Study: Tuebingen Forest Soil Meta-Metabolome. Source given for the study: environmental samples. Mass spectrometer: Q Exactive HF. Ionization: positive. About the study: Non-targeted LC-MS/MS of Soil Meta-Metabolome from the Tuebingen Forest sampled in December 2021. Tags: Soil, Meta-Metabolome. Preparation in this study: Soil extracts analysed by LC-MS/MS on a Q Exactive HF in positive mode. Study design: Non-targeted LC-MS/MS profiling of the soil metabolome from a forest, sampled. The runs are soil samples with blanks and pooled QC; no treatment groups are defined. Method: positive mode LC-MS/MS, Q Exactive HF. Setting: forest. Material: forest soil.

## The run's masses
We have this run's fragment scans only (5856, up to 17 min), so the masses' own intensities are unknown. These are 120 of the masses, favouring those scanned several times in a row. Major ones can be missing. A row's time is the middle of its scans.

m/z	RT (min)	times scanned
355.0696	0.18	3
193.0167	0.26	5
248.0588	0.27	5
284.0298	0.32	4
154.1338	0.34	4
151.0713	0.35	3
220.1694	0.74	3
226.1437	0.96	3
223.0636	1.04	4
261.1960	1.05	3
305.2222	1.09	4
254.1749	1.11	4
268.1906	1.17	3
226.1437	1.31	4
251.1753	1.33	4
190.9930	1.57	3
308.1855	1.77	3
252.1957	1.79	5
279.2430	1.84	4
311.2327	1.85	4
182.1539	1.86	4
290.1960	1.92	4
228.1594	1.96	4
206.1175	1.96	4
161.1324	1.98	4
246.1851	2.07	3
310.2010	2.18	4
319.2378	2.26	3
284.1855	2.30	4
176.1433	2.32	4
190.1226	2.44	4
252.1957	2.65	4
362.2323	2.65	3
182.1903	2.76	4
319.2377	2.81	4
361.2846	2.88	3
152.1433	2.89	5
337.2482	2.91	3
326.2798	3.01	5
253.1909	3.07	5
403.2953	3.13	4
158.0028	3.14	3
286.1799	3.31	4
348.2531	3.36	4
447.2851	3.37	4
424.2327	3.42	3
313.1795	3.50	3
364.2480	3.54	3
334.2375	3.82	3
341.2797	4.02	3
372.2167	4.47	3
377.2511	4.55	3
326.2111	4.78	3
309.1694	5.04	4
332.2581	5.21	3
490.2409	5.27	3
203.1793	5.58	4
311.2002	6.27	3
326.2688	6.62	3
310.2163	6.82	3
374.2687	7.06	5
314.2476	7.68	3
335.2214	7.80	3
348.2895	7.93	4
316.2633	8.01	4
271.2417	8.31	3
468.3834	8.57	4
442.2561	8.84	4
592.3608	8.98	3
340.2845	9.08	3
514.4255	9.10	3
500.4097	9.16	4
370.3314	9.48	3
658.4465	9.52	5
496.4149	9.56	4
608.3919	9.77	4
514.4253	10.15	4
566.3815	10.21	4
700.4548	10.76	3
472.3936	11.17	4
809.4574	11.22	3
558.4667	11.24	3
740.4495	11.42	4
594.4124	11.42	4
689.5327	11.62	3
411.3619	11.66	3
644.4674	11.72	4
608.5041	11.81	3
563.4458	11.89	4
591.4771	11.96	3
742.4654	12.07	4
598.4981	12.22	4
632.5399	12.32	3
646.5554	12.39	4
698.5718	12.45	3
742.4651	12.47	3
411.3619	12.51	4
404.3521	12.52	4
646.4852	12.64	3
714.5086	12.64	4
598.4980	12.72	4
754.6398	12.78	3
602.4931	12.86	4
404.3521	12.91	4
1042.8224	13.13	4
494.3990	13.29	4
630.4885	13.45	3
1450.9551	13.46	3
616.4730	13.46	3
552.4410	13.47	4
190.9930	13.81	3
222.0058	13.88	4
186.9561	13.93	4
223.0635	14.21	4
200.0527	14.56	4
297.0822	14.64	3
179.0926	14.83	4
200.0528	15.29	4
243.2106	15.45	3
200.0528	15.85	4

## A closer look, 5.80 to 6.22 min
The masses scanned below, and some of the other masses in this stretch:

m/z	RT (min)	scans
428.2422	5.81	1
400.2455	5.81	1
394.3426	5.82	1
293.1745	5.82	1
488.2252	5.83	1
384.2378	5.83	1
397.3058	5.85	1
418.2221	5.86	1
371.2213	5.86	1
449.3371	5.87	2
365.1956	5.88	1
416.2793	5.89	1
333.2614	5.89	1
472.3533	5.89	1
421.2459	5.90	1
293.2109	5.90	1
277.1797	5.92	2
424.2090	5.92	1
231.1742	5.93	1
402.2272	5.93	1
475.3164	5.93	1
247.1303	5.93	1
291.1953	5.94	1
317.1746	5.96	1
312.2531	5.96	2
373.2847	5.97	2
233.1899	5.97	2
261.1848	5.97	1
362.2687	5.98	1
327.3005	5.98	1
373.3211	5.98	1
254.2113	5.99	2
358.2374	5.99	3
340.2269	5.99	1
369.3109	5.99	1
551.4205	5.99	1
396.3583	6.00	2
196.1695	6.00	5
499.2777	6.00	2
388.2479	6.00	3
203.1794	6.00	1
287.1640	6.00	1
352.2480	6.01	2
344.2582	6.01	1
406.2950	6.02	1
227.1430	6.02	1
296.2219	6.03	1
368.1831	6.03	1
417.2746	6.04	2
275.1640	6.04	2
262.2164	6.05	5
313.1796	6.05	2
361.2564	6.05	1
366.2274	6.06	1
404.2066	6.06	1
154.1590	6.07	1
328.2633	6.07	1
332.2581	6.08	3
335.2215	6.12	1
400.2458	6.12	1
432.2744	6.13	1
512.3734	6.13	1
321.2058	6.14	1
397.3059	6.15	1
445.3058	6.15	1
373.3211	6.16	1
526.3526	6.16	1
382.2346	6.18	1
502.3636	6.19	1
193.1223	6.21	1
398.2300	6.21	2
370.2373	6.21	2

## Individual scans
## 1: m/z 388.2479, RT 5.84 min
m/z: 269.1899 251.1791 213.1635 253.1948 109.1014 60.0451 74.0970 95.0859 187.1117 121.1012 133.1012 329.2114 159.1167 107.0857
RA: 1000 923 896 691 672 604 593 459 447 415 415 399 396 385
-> Best ion formula, uncertain: C23H34NO4+.
Peak assignments:
- 329.2114 C21H29O3+ loss of C2H5NO
- 269.1899 C19H25O+ loss of C4H9NO3
- 253.1948 C19H25+ loss of C4H9NO4
- 251.1791 C19H23+ loss of C4H11NO4
- 213.1635 C16H21+ loss of C7H13NO4
- 187.1117 C13H15O+
- 109.1014 C8H13+
- 107.0857 C8H11+
- 95.0859 C7H11+
- 74.0970 C4H12N+
- 60.0451 C2H6NO+

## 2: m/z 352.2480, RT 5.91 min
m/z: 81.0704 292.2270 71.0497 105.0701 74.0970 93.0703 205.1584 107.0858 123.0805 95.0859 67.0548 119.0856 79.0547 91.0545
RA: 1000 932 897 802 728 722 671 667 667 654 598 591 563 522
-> Composition C20H34NO4+; not identified further.
Peak assignments:
- 292.2270 C18H30NO2+ loss of C2H4O2
- 205.1584 C14H21O+ loss of C6H13NO3
- 123.0805 C8H11O+
- 119.0856 C9H11+
- 107.0858 C8H11+
- 105.0701 C8H9+
- 95.0859 C7H11+
- 93.0703 C7H9+
- 91.0545 C7H7+
- 81.0704 C6H9+
- 79.0547 C6H7+
- 74.0970 C4H12N+
- 71.0497 C4H7O+
- 67.0548 C5H7+

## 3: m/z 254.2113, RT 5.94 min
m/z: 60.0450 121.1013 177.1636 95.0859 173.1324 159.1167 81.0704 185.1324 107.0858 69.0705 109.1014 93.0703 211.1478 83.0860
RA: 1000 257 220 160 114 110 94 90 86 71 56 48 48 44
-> Composition C15H28NO2+; not identified further.
Peak assignments:
- 177.1636 C13H21+ loss of C2H7NO2
- 109.1014 C8H13+ loss of C7H15NO2
- 107.0858 C8H11+ loss of C7H17NO2
- 95.0859 C7H11+ loss of C8H17NO2
- 93.0703 C7H9+ loss of C8H19NO2
- 83.0860 C6H11+ loss of C9H17NO2
- 81.0704 C6H9+ loss of C9H19NO2
- 69.0705 C5H9+ loss of C10H19NO2
- 60.0450 C2H6NO+ loss of C13H22O

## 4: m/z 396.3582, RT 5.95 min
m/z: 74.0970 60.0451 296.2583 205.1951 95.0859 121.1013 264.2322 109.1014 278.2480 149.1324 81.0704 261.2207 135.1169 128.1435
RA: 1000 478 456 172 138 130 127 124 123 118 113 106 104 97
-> Fragments with one fitting formula: 128.1435 C8H18N+, 109.1014 C8H13+, 95.0859 C7H11+, 81.0704 C6H9+.

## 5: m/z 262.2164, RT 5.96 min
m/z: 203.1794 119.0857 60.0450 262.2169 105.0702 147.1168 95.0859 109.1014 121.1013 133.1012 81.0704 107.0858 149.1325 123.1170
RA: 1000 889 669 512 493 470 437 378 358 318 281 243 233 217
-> Composition C17H28NO+; not identified further.
Peak assignments:
- 262.2169 precursor
- 203.1794 C15H23+ loss of C2H5NO
- 119.0857 C9H11+ loss of C8H17NO
- 109.1014 C8H13+ loss of C9H15NO
- 107.0858 C8H11+ loss of C9H17NO
- 105.0702 C8H9+ loss of C9H19NO
- 95.0859 C7H11+ loss of C10H17NO
- 81.0704 C6H9+ loss of C11H19NO
- 60.0450 C2H6NO+

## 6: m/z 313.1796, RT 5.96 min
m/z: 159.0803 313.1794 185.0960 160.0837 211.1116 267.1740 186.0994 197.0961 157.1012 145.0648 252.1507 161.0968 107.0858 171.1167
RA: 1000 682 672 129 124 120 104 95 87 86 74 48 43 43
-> Composition C20H25O3+; not identified further. Class: Prenol lipids.
Peak assignments:
- 313.1794 precursor
- 267.1740 C19H23O+ loss of CH2O2
- 211.1116 C15H15O+ loss of C5H10O2
- 197.0961 C14H13O+ loss of C6H12O2
- 185.0960 C13H13O+ loss of C7H12O2
- 161.0968 C11H13O+ loss of C9H12O2
- 159.0803 C11H11O+ loss of C9H14O2
- 145.0648 C10H9O+ loss of C10H16O2
- 107.0858 C8H11+

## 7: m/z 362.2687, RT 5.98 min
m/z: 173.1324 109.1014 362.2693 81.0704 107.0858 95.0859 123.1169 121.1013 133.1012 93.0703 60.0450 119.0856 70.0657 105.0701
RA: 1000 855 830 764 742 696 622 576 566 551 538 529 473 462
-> Composition C22H36NO3+; not identified further.
Peak assignments:
- 362.2693 precursor
- 119.0856 C9H11+
- 109.1014 C8H13+
- 107.0858 C8H11+
- 105.0701 C8H9+
- 95.0859 C7H11+
- 93.0703 C7H9+
- 81.0704 C6H9+
- 70.0657 C4H8N+
- 60.0450 C2H6NO+

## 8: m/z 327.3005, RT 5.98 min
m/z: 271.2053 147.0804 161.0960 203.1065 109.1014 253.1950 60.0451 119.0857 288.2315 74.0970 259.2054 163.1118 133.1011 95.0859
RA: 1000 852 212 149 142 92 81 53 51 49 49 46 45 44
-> Best ion formula, uncertain: C19H39N2O2+. This spectrum alone may not be enough to confirm it.
Peak assignments:
- 163.1118 C11H15O+
- 161.0960 C11H13O+
- 147.0804 C10H11O+
- 119.0857 C9H11+
- 109.1014 C8H13+
- 95.0859 C7H11+
- 74.0970 C4H12N+
- 60.0451 C2H6NO+

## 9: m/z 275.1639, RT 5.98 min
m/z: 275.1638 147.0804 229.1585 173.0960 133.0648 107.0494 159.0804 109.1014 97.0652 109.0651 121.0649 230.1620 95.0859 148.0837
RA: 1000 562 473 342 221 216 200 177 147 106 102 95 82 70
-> Likely formula C17H22O3 ([M+H]+, ion C17H23O3+). Class: Prenol lipids.
Peak assignments:
- 275.1638 precursor
- 229.1585 C16H21O+ loss of CH2O2
- 173.0960 C12H13O+ loss of C5H10O2
- 159.0804 C11H11O+ loss of C6H12O2
- 147.0804 C10H11O+ loss of C7H12O2
- 133.0648 C9H9O+ loss of C8H14O2
- 121.0649 C8H9O+ loss of C9H14O2
- 109.1014 C8H13+ loss of C9H10O3
- 109.0651 C7H9O+ loss of C10H14O2
- 107.0494 C7H7O+ loss of C10H16O2
- 97.0652 C6H9O+ loss of C11H14O2
- 95.0859 C7H11+ loss of C10H12O3
Structure candidates for C17H22O3 [M+H]+, most likely first:
- Podocarpic acid, CC1(C(=O)O)CCCC2(C)c3cc(O)ccc3CCC12 0.55
- 13-Hydroxy-8,11,13-podocarpatrien-18-oic acid, CC1(C(=O)O)CCCC2(C)c3ccc(O)cc3CCC12 0.09
- CC12CCC(=O)C=C1CCC1C2=CCCC1(C)C(=O)O 0.07
- other 0.29

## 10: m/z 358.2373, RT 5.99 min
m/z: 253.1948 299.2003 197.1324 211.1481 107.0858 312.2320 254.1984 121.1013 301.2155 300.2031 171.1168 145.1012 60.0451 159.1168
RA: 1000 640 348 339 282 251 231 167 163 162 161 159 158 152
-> Level 3: related to the [M+CH3CN+H]+ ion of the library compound, C=CC1(C)C=C2C(O)CC3C(C)(C(=O)O)CCCC3(C)C2CC1, with -H2 (-2.0157 Da). Likely C20H28O3, observed as [M+CH3CN+H]+. The formula is firmer than the structure.
Peak assignments:
- 312.2320 C21H30NO+ loss of CH2O2
- 299.2003 C20H27O2+ loss of C2H5NO
- 253.1948 C19H25+ loss of C3H7NO3
- 211.1481 C16H19+ loss of C6H13NO3
- 197.1324 C15H17+ loss of C7H15NO3
- 107.0858 C8H11+

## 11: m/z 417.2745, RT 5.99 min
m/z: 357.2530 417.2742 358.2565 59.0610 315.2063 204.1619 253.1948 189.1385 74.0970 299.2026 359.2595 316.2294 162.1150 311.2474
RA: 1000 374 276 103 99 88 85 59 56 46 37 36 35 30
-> Best ion formula, uncertain: C24H37N2O4+. Another ion of the same compound would help confirm this.
Peak assignments:
- 417.2742 precursor
- 357.2530 C22H33N2O2+ loss of C2H4O2
- 315.2063 C19H27N2O2+ loss of C5H10O2
- 253.1948 C19H25+ loss of C5H12N2O4
- 189.1385 C12H17N2+
- 74.0970 C4H12N+
- 59.0610 C2H7N2+

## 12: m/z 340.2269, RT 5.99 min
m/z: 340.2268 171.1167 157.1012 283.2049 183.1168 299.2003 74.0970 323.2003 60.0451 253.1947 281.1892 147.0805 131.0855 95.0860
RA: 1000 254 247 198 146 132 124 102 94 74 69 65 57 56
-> Composition C22H30NO2+; not identified further.
Peak assignments:
- 340.2268 precursor
- 323.2003 C22H27O2+ loss of NH3
- 299.2003 C20H27O2+ loss of C2H3N
- 253.1947 C19H25+ loss of C3H5NO2
- 183.1168 C14H15+ loss of C8H15NO2
- 147.0805 C10H11O+ loss of C12H19NO
- 95.0860 C7H11+
- 74.0970 C4H12N+
- 60.0451 C2H6NO+

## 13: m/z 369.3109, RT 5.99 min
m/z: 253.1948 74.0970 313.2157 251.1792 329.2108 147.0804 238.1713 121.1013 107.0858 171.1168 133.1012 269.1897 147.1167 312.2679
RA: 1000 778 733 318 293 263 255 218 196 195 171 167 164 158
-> Best ion formula, uncertain: C21H41N2O3+. Another ion of the same compound would help confirm this. Some main peaks are unassigned, so the spectrum may be mixed.

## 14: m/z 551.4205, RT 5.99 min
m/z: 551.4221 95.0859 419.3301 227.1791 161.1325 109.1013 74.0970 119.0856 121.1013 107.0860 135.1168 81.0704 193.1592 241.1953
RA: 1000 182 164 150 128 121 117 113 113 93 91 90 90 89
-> Likely formula C35H54N2O3 ([M+H]+, ion C35H55N2O3+).
Peak assignments:
- 551.4221 precursor
- 419.3301 C30H43O+ loss of C5H12N2O2
- 241.1953 C18H25+
- 227.1791 C17H23+
- 193.1592 C13H21O+
- 119.0856 C9H11+
- 109.1013 C8H13+
- 107.0860 C8H11+
- 95.0859 C7H11+
- 81.0704 C6H9+
- 74.0970 C4H12N+

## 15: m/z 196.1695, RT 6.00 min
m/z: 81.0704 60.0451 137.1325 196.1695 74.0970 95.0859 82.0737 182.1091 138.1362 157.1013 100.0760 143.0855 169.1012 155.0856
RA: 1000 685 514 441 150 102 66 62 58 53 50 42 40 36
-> Likely formula C12H21NO ([M+H]+, ion C12H22NO+).
Peak assignments:
- 196.1695 precursor
- 137.1325 C10H17+ loss of C2H5NO
- 100.0760 C5H10NO+ loss of C7H12
- 95.0859 C7H11+ loss of C5H11NO
- 81.0704 C6H9+ loss of C6H13NO
- 74.0970 C4H12N+ loss of C8H10O
- 60.0451 C2H6NO+ loss of C10H16
Structure candidates for C12H21NO [M+H]+, most likely first:
- N-(2,3,3-trimethyl-2-bicyclo[2.2.1]heptanyl)acetamide, CC(=O)NC1(C)C2CCC(C2)C1(C)C 0.33
- N-[2-(4-methylcyclohex-3-en-1-yl)propan-2-yl]acetamide, CC(=O)NC(C)(C)C1CC=C(C)CC1 0.07
- N-(1,3,3-trimethyl-2-bicyclo[2.2.1]heptanyl)acetamide, CC(=O)NC1C2(C)CCC(C2)C1(C)C 0.05
- N-(1,7,7-trimethyl-2-bicyclo[2.2.1]heptanyl)acetamide, CC(=O)NC1CC2CCC1(C)C2(C)C 0.05
- CC(=O)NC12CCC(C1)C(C)(C)C2C 0.04
- other 0.46

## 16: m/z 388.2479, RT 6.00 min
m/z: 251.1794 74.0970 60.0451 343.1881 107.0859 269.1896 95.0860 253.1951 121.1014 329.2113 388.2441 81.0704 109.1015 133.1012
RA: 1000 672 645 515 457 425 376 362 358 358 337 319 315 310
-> Best ion formula, uncertain: C23H34NO4+.
Peak assignments:
- 388.2441 precursor
- 329.2113 C21H29O3+ loss of C2H5NO
- 269.1896 C19H25O+ loss of C4H9NO3
- 253.1951 C19H25+ loss of C4H9NO4
- 251.1794 C19H23+ loss of C4H11NO4
- 109.1015 C8H13+
- 107.0859 C8H11+
- 95.0860 C7H11+
- 81.0704 C6H9+
- 74.0970 C4H12N+
- 60.0451 C2H6NO+

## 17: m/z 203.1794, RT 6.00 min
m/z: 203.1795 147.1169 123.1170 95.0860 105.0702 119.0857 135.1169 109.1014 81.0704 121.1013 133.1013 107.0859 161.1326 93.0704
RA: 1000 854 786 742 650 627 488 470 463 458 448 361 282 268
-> Composition C15H23+; not identified further.
Peak assignments:
- 203.1795 precursor
- 119.0857 C9H11+ loss of C6H12
- 109.1014 C8H13+ loss of C7H10
- 107.0859 C8H11+ loss of C7H12
- 105.0702 C8H9+ loss of C7H14
- 95.0860 C7H11+ loss of C8H12
- 93.0704 C7H9+ loss of C8H14
- 81.0704 C6H9+ loss of C9H14

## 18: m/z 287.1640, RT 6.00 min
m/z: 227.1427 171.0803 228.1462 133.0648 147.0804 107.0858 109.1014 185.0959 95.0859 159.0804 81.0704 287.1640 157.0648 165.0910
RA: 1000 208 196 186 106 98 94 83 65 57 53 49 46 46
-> Composition C18H23O3+; not identified further.
Peak assignments:
- 287.1640 precursor
- 227.1427 C16H19O+ loss of C2H4O2
- 185.0959 C13H13O+ loss of C5H10O2
- 171.0803 C12H11O+ loss of C6H12O2
- 165.0910 C10H13O2+ loss of C8H10O
- 159.0804 C11H11O+ loss of C7H12O2
- 157.0648 C11H9O+ loss of C7H14O2
- 147.0804 C10H11O+ loss of C8H12O2
- 133.0648 C9H9O+ loss of C9H14O2
- 109.1014 C8H13+ loss of C10H10O3
- 107.0858 C8H11+ loss of C10H12O3
- 95.0859 C7H11+ loss of C11H12O3
- 81.0704 C6H9+

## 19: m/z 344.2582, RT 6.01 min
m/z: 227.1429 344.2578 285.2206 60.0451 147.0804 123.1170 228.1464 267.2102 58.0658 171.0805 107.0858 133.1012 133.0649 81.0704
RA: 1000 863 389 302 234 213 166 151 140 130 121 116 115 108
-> Likely formula C22H33NO2 ([M+H]+, ion C22H34NO2+).
Peak assignments:
- 344.2578 precursor
- 285.2206 C20H29O+ loss of C2H5NO
- 267.2102 C20H27+ loss of C2H7NO2
- 227.1429 C16H19O+ loss of C6H15NO
- 171.0805 C12H11O+ loss of C10H23NO
- 147.0804 C10H11O+ loss of C12H23NO
- 133.0649 C9H9O+
- 107.0858 C8H11+
- 81.0704 C6H9+
- 60.0451 C2H6NO+
- 58.0658 C3H8N+

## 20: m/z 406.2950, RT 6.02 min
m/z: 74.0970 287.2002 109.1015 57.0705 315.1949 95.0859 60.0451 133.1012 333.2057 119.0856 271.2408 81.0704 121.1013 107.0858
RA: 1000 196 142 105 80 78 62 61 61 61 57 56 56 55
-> Best ion formula, uncertain: C24H40NO4+. Another ion of the same compound would help confirm this.
Peak assignments:
- 333.2057 C20H29O4+ loss of C4H11N
- 287.2002 C19H27O2+ loss of C5H13NO2
- 119.0856 C9H11+
- 109.1015 C8H13+
- 107.0858 C8H11+
- 95.0859 C7H11+
- 81.0704 C6H9+
- 74.0970 C4H12N+
- 60.0451 C2H6NO+
- 57.0705 C4H9+

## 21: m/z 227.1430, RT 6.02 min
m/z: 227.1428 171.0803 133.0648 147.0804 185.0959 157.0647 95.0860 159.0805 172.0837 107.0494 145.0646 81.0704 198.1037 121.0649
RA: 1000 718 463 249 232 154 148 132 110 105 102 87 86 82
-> Composition C16H19O+; not identified further.
Peak assignments:
- 227.1428 precursor
- 198.1037 C14H14O+•
- 185.0959 C13H13O+ loss of C3H6
- 171.0803 C12H11O+ loss of C4H8
- 159.0805 C11H11O+ loss of C5H8
- 157.0647 C11H9O+ loss of C5H10
- 147.0804 C10H11O+ loss of C6H8
- 145.0646 C10H9O+ loss of C6H10
- 133.0648 C9H9O+ loss of C7H10
- 121.0649 C8H9O+ loss of C8H10
- 107.0494 C7H7O+ loss of C9H12
- 95.0860 C7H11+ loss of C9H8O
- 81.0704 C6H9+ loss of C10H10O

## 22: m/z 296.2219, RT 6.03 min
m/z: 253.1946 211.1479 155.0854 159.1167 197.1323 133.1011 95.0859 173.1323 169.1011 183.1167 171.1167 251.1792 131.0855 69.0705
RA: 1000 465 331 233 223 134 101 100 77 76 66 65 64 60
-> Composition C17H30NO3+; not identified further.
Peak assignments:
- 211.1479 C16H19+
- 197.1323 C15H17+
- 183.1167 C14H15+
- 155.0854 C12H11+
- 95.0859 C7H11+
- 69.0705 C5H9+

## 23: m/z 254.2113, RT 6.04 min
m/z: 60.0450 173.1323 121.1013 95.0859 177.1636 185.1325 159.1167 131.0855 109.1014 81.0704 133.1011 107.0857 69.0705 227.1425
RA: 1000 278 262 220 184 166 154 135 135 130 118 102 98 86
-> Composition C15H28NO2+; not identified further.
Peak assignments:
- 177.1636 C13H21+ loss of C2H7NO2
- 109.1014 C8H13+ loss of C7H15NO2
- 107.0857 C8H11+ loss of C7H17NO2
- 95.0859 C7H11+ loss of C8H17NO2
- 81.0704 C6H9+ loss of C9H19NO2
- 69.0705 C5H9+ loss of C10H19NO2
- 60.0450 C2H6NO+ loss of C13H22O

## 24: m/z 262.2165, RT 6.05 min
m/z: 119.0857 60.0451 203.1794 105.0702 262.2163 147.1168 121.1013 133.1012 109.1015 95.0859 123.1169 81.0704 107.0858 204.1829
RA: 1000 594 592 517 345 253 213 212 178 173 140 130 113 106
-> Composition C17H28NO+; not identified further.
Peak assignments:
- 262.2163 precursor
- 203.1794 C15H23+ loss of C2H5NO
- 119.0857 C9H11+ loss of C8H17NO
- 109.1015 C8H13+ loss of C9H15NO
- 107.0858 C8H11+ loss of C9H17NO
- 105.0702 C8H9+ loss of C9H19NO
- 95.0859 C7H11+ loss of C10H17NO
- 81.0704 C6H9+ loss of C11H19NO
- 60.0451 C2H6NO+

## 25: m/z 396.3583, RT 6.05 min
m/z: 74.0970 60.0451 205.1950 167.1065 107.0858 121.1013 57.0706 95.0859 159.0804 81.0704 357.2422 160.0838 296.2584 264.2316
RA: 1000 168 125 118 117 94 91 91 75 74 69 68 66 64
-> Fragments with one fitting formula: 107.0858 C8H11+, 95.0859 C7H11+, 81.0704 C6H9+.

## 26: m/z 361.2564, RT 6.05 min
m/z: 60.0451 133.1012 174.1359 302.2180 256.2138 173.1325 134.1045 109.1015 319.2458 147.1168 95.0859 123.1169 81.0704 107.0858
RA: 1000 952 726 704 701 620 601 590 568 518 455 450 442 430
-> Likely formula C22H33NO3 ([M+H]+, ion C22H34NO3+). Class: Prenol lipids. The selected precursor is its M+1 isotope peak.

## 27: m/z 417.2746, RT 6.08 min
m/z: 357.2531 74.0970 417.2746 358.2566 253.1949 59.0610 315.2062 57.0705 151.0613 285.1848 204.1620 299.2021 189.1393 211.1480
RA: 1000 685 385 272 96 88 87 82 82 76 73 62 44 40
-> Composition C24H37N2O4+; not identified further. Another ion of the same compound would help confirm this.
Peak assignments:
- 417.2746 precursor
- 357.2531 C22H33N2O2+ loss of C2H4O2
- 315.2062 C19H27N2O2+ loss of C5H10O2
- 285.1848 C19H25O2+ loss of C5H12N2O2
- 253.1949 C19H25+ loss of C5H12N2O4
- 189.1393 C12H17N2+
- 74.0970 C4H12N+
- 59.0610 C2H7N2+
- 57.0705 C4H9+

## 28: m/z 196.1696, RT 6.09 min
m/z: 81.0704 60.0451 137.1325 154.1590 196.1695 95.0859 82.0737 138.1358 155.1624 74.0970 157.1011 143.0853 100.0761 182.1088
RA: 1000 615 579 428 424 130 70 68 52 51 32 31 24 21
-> Likely formula C12H21NO ([M+H]+, ion C12H22NO+).
Peak assignments:
- 196.1695 precursor
- 154.1590 C10H20N+ loss of C2H2O
- 137.1325 C10H17+ loss of C2H5NO
- 95.0859 C7H11+ loss of C5H11NO
- 81.0704 C6H9+ loss of C6H13NO
- 74.0970 C4H12N+ loss of C8H10O
- 60.0451 C2H6NO+ loss of C10H16
Structure candidates for C12H21NO [M+H]+, most likely first:
- N-(2,3,3-trimethyl-2-bicyclo[2.2.1]heptanyl)acetamide, CC(=O)NC1(C)C2CCC(C2)C1(C)C 0.33
- N-[2-(4-methylcyclohex-3-en-1-yl)propan-2-yl]acetamide, CC(=O)NC(C)(C)C1CC=C(C)CC1 0.07
- N-(1,3,3-trimethyl-2-bicyclo[2.2.1]heptanyl)acetamide, CC(=O)NC1C2(C)CCC(C2)C1(C)C 0.05
- N-(1,7,7-trimethyl-2-bicyclo[2.2.1]heptanyl)acetamide, CC(=O)NC1CC2CCC1(C)C2(C)C 0.05
- CC(=O)NC12CCC(C1)C(C)(C)C2C 0.04
- other 0.46

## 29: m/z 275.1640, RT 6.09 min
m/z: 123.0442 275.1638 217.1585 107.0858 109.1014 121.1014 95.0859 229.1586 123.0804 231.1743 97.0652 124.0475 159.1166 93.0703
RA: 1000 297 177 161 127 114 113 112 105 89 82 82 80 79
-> Composition C17H23O3+; not identified further.
Peak assignments:
- 275.1638 precursor
- 231.1743 C16H23O+ loss of CO2
- 229.1586 C16H21O+ loss of CH2O2
- 217.1585 C15H21O+ loss of C2H2O2
- 123.0804 C8H11O+ loss of C9H12O2
- 123.0442 C7H7O2+ loss of C10H16O
- 109.1014 C8H13+ loss of C9H10O3
- 107.0858 C8H11+ loss of C9H12O3
- 97.0652 C6H9O+ loss of C11H14O2
- 95.0859 C7H11+ loss of C10H12O3
- 93.0703 C7H9+ loss of C10H14O3

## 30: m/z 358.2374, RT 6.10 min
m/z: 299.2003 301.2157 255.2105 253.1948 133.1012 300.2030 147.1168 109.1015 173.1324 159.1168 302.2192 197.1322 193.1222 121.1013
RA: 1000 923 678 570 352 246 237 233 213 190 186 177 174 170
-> Composition C22H32NO3+; not identified further.
Peak assignments:
- 301.2157 C20H29O2+ loss of C2H3NO
- 299.2003 C20H27O2+ loss of C2H5NO
- 255.2105 C19H27+ loss of C3H5NO3
- 253.1948 C19H25+ loss of C3H7NO3
- 197.1322 C15H17+ loss of C7H15NO3
- 193.1222 C12H17O2+ loss of C10H15NO
- 109.1015 C8H13+

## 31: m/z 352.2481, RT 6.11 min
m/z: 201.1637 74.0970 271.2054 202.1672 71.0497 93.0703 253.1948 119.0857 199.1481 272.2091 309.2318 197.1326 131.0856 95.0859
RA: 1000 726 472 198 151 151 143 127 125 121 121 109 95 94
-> Composition C20H34NO4+; not identified further.
Peak assignments:
- 271.2054 C19H27O+
- 253.1948 C19H25+
- 201.1637 C15H21+ loss of C5H13NO4
- 119.0857 C9H11+
- 95.0859 C7H11+
- 93.0703 C7H9+
- 71.0497 C4H7O+

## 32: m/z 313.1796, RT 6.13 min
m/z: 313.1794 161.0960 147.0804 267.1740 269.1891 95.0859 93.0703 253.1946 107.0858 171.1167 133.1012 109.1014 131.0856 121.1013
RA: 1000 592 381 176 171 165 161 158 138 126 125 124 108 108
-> Composition C20H25O3+; not identified further.
Peak assignments:
- 313.1794 precursor
- 267.1740 C19H23O+ loss of CH2O2
- 161.0960 C11H13O+ loss of C9H12O2
- 147.0804 C10H11O+ loss of C10H14O2
- 109.1014 C8H13+
- 107.0858 C8H11+
- 95.0859 C7H11+
- 93.0703 C7H9+

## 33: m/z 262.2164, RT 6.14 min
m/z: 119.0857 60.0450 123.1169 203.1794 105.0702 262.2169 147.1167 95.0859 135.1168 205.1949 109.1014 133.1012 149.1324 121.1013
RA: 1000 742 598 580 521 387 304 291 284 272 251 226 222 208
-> Composition C17H28NO+; not identified further.
Peak assignments:
- 262.2169 precursor
- 205.1949 C15H25+ loss of C2H3NO
- 203.1794 C15H23+ loss of C2H5NO
- 119.0857 C9H11+ loss of C8H17NO
- 109.1014 C8H13+ loss of C9H15NO
- 105.0702 C8H9+ loss of C9H19NO
- 95.0859 C7H11+ loss of C10H17NO
- 60.0450 C2H6NO+

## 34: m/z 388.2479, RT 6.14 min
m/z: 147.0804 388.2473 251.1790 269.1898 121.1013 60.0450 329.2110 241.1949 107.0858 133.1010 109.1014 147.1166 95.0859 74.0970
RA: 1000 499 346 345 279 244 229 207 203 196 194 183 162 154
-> Composition C23H34NO4+; not identified further.
Peak assignments:
- 388.2473 precursor
- 329.2110 C21H29O3+ loss of C2H5NO
- 269.1898 C19H25O+ loss of C4H9NO3
- 251.1790 C19H23+ loss of C4H11NO4
- 241.1949 C18H25+ loss of C5H9NO4
- 147.0804 C10H11O+
- 109.1014 C8H13+
- 107.0858 C8H11+
- 95.0859 C7H11+

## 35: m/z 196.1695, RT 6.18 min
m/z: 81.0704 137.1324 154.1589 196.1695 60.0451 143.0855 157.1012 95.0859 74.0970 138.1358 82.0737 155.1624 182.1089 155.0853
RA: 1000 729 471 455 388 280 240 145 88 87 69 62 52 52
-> Likely formula C12H21NO ([M+H]+, ion C12H22NO+).
Peak assignments:
- 196.1695 precursor
- 154.1589 C10H20N+ loss of C2H2O
- 137.1324 C10H17+ loss of C2H5NO
- 95.0859 C7H11+ loss of C5H11NO
- 81.0704 C6H9+ loss of C6H13NO
- 74.0970 C4H12N+ loss of C8H10O
- 60.0451 C2H6NO+ loss of C10H16

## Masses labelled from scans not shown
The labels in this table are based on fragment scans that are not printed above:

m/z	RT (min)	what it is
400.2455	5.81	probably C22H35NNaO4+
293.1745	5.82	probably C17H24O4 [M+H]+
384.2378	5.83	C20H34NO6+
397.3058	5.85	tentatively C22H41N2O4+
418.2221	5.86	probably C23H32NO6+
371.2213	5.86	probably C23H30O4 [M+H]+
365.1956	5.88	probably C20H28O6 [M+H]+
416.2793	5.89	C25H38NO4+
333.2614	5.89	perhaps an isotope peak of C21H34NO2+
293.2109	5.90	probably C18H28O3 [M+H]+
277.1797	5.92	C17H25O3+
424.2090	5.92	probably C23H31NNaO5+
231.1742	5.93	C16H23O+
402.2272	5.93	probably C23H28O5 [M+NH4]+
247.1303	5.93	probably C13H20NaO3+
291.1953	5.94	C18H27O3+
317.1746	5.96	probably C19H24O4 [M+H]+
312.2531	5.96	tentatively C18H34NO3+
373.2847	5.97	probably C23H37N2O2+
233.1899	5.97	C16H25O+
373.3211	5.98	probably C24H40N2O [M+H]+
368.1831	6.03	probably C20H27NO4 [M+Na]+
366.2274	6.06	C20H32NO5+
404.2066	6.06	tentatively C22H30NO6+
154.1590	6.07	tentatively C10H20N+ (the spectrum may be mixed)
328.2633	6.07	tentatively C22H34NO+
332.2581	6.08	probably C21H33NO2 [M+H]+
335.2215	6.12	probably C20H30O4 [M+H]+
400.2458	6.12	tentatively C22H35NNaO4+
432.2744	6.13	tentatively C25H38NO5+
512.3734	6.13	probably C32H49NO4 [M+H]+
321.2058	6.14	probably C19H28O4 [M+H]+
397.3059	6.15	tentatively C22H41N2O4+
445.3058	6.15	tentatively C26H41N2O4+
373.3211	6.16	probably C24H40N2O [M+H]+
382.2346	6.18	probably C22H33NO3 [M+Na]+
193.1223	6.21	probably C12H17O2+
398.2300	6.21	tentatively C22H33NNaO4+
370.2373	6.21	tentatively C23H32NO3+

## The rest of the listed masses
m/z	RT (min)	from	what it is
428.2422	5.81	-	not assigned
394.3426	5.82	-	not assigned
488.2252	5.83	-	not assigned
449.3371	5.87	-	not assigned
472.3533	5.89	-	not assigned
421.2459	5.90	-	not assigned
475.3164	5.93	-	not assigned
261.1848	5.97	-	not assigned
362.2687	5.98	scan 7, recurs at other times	C22H36NO3+ (perhaps background, or a peak's tail)
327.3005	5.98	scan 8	tentatively C19H39N2O2+
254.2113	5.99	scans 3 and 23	C15H28NO2+
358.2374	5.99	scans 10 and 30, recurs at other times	probably C20H28O3 [M+CH3CN+H]+ (perhaps background, or a peak's tail)
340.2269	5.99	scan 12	C22H30NO2+
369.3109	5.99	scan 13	tentatively C21H41N2O3+ (the spectrum may be mixed)
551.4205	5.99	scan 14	probably C35H54N2O3 [M+H]+
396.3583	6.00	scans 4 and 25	not assigned
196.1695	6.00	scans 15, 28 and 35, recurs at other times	probably C12H21NO [M+H]+ (perhaps background, or a peak's tail)
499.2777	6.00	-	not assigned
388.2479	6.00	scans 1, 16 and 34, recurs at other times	tentatively C23H34NO4+ (perhaps background, or a peak's tail)
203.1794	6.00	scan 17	C15H23+
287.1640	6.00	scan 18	C18H23O3+
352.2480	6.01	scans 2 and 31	C20H34NO4+
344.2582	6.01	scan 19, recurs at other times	probably C22H33NO2 [M+H]+ (perhaps background, or a peak's tail)
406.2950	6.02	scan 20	tentatively C24H40NO4+
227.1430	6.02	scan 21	C16H19O+
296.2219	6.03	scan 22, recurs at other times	C17H30NO3+ (perhaps background, or a peak's tail)
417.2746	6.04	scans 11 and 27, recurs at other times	tentatively C24H37N2O4+ (perhaps background, or a peak's tail)
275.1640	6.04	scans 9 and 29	probably C17H22O3 [M+H]+
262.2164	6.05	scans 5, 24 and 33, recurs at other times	C17H28NO+ (perhaps background, or a peak's tail)
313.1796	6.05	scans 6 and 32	C20H25O3+
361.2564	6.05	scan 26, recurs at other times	perhaps an isotope peak of C22H34NO3+ (perhaps background, or a peak's tail)
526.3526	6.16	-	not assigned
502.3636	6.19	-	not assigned